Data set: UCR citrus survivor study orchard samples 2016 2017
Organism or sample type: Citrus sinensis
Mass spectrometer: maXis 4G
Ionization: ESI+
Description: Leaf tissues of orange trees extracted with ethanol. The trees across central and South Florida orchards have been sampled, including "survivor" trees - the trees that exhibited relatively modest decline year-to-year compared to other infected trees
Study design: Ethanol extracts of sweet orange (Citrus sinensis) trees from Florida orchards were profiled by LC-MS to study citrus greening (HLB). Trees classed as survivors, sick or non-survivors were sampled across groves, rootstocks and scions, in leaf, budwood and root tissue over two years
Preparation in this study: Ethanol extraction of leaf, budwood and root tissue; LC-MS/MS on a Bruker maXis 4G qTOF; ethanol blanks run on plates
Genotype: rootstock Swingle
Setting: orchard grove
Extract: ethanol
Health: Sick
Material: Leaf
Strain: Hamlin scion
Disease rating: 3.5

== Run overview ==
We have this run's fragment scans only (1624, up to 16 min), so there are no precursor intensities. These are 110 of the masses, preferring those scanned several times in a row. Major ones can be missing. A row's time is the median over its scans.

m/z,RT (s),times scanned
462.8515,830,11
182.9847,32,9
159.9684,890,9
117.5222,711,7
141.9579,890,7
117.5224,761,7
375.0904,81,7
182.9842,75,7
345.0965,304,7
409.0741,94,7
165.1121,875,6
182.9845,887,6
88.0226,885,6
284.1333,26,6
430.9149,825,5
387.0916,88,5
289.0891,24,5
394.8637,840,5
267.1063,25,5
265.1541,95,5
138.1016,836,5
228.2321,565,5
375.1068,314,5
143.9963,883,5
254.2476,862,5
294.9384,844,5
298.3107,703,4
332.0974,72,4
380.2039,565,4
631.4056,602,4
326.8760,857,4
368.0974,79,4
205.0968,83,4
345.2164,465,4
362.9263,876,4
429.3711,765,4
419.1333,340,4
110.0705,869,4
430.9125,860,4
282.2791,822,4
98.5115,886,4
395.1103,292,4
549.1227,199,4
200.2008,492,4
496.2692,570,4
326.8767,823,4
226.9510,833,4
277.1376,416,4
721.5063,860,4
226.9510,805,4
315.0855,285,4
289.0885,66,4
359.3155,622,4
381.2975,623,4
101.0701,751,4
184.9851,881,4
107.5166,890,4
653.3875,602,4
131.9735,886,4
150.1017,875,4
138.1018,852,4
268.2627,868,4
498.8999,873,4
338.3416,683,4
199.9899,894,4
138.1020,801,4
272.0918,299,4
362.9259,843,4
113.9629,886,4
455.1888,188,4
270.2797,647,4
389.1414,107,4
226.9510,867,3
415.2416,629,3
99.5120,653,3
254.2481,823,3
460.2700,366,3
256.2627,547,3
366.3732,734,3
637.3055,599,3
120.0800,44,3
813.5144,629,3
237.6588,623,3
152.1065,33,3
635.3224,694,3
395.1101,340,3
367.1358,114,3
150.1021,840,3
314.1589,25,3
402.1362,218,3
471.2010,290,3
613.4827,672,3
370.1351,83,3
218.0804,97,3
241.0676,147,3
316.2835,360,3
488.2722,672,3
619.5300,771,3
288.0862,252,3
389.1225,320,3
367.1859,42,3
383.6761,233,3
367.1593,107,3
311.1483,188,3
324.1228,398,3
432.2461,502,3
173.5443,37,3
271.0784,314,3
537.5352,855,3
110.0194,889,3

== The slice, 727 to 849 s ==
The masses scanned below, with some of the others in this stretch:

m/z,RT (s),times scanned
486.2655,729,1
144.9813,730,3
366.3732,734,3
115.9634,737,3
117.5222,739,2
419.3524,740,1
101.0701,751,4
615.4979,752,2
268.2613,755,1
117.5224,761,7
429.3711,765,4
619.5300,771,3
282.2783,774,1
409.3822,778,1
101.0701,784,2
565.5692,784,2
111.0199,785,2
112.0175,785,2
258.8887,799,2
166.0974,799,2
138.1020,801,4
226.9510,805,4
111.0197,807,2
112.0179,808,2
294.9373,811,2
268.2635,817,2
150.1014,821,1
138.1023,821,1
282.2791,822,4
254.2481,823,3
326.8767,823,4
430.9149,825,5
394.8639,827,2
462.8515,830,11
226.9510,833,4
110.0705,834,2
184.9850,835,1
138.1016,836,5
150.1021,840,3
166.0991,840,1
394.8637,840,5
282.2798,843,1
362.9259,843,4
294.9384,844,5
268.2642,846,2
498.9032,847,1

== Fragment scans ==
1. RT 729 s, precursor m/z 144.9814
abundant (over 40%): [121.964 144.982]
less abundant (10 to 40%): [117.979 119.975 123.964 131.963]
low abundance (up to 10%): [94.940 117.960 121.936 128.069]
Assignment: Reads as inorganic or metal-containing ion. Estimated probability 0.80.

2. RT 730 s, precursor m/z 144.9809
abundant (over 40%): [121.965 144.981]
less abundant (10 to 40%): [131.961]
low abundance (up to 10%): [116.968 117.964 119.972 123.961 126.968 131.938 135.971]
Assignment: Tentative composition C2H7ClO3P+. A better scan would help confirm this. Much of the strong signal is not assigned to this ion.

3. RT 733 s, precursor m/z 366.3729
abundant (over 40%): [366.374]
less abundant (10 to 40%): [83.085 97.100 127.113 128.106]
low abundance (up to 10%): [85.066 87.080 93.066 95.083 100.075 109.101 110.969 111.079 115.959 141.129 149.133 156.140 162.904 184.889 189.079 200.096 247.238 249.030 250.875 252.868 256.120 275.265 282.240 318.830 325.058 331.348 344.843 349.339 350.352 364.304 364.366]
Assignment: Tentative composition C24H48NO+.

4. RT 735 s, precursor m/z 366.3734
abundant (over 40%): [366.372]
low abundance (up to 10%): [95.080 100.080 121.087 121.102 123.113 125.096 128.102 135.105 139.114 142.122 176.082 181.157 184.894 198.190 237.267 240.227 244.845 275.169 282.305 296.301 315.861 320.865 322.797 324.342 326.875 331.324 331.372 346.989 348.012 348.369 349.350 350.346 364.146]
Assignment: Tentative composition C24H48NO+.

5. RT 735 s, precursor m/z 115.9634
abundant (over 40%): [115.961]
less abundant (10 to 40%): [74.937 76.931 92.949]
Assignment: Reads as inorganic or metal-containing ion. Estimated probability 0.80.

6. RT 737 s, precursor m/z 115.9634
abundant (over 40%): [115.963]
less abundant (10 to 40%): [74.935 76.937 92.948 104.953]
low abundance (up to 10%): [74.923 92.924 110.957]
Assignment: Reads as inorganic or metal-containing ion. Estimated probability 0.80.

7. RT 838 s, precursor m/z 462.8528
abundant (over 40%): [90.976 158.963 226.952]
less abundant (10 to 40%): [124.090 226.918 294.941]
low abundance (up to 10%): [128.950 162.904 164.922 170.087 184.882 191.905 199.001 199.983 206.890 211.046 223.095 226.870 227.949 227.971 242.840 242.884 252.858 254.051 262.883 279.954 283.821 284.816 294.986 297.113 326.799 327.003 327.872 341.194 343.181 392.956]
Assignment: Tentative composition C17H7BrCl2KO4+. A better scan would help confirm this. Much of the strong signal is not assigned to this ion.

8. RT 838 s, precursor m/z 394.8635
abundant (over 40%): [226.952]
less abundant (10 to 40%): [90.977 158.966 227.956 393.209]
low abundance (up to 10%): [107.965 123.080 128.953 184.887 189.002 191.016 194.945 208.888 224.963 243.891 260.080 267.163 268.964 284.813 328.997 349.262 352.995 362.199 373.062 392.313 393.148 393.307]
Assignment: Reads as inorganic or metal-containing ion. Estimated probability 0.80.

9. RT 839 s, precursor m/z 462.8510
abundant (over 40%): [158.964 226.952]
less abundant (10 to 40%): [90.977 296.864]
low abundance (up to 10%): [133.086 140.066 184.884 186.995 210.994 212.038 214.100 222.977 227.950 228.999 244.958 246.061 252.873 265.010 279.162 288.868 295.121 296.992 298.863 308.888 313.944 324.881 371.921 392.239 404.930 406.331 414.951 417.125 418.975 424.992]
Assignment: Reads as inorganic or metal-containing ion. Estimated probability 0.80.

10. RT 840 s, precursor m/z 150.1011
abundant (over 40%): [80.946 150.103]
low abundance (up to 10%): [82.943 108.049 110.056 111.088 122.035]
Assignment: Tentative composition C8H12N3+. A better scan would help confirm this.

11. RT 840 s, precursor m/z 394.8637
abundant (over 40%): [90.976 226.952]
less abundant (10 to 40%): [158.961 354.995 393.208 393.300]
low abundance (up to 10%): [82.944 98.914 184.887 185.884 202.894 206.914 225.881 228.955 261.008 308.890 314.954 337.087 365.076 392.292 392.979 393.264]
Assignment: Reads as inorganic or metal-containing ion. Estimated probability 0.80.

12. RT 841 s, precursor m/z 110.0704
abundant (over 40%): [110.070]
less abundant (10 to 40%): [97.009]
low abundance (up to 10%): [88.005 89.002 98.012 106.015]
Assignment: Tentative composition C5H8N3+. A better scan would help confirm this.

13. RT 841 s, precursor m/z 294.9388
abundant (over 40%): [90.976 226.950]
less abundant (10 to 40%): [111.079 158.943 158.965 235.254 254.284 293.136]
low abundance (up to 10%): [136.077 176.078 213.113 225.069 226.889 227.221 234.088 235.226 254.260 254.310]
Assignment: Reads as salt cluster ion. Estimated probability 0.80.

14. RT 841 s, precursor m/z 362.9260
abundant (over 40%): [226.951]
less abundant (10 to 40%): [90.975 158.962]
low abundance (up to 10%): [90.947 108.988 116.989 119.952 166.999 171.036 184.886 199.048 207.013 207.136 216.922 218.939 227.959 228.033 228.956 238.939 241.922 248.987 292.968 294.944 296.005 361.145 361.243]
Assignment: Reads as salt cluster ion. Estimated probability 0.80.

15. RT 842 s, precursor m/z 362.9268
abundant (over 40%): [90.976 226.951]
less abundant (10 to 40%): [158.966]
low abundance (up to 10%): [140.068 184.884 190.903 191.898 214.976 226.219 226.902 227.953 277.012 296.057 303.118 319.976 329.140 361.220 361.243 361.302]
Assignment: Reads as salt cluster ion. Estimated probability 0.80.

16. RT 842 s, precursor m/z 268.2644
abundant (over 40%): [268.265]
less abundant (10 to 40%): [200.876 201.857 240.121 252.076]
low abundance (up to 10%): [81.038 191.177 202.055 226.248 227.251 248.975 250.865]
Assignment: The ion is C17H34NO+. A better scan would help confirm this.

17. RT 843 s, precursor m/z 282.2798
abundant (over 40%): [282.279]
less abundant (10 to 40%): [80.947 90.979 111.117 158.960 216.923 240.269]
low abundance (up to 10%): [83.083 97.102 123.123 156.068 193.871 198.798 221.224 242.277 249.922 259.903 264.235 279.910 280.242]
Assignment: The ion is C18H36NO+. A better scan would help confirm this.

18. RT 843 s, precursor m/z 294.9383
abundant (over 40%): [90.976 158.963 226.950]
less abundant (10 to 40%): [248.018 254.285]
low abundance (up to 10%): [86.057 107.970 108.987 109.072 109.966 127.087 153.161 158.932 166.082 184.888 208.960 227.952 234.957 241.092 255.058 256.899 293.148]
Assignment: Reads as salt cluster ion. Estimated probability 0.97.

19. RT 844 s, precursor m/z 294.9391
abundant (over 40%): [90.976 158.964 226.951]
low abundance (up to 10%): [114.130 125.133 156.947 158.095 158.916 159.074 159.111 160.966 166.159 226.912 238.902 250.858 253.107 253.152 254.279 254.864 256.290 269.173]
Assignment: Reads as salt cluster ion. Estimated probability 0.97.

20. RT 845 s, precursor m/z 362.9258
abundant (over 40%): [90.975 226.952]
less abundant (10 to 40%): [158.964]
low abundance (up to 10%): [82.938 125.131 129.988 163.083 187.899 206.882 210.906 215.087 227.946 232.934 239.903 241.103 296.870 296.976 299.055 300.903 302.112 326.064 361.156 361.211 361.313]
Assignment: Reads as salt cluster ion. Estimated probability 0.80.

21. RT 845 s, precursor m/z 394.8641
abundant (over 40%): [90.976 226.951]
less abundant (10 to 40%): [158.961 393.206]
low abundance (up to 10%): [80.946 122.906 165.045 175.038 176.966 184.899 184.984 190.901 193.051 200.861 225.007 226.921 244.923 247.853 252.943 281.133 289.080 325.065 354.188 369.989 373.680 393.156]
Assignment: Reads as inorganic or metal-containing ion. Estimated probability 0.80.

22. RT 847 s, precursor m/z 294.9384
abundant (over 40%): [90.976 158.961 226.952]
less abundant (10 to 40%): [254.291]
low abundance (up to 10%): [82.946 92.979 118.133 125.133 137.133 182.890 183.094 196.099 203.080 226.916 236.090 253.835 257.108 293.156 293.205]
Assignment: Reads as salt cluster ion. Estimated probability 0.80.

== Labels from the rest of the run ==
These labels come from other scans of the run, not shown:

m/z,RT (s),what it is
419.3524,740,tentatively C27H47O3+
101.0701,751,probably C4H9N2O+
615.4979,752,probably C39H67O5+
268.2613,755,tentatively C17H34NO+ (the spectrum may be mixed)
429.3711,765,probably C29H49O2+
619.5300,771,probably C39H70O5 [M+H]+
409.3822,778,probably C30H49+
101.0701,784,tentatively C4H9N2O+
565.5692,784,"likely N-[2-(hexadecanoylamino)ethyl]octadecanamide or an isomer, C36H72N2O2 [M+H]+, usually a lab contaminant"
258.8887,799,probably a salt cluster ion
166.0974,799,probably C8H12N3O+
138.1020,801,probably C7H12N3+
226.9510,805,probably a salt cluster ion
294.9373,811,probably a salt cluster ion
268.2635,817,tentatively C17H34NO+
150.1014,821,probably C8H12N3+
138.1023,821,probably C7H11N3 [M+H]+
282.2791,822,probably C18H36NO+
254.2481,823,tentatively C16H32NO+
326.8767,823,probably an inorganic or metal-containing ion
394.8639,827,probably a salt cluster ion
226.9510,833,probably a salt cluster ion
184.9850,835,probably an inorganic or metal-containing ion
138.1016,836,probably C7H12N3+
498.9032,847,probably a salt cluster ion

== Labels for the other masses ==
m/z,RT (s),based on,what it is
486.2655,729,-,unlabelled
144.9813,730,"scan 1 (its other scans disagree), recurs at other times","probably an inorganic or metal-containing ion (perhaps background, or a peak's tail)"
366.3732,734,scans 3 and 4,tentatively C24H48NO+
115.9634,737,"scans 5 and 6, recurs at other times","probably an inorganic or metal-containing ion (perhaps background, or a peak's tail)"
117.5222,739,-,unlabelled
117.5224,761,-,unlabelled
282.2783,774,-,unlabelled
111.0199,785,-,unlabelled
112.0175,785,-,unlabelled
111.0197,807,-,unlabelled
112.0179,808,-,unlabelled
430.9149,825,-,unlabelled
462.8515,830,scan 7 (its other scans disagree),tentatively C17H7BrCl2KO4+ (the spectrum may be mixed)
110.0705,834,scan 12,tentatively C5H8N3+
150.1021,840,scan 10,tentatively C8H12N3+
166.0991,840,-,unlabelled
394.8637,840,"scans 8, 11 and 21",probably an inorganic or metal-containing ion
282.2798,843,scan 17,probably C18H36NO+
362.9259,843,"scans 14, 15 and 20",probably a salt cluster ion
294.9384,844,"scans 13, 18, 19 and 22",probably a salt cluster ion
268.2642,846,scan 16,probably C17H34NO+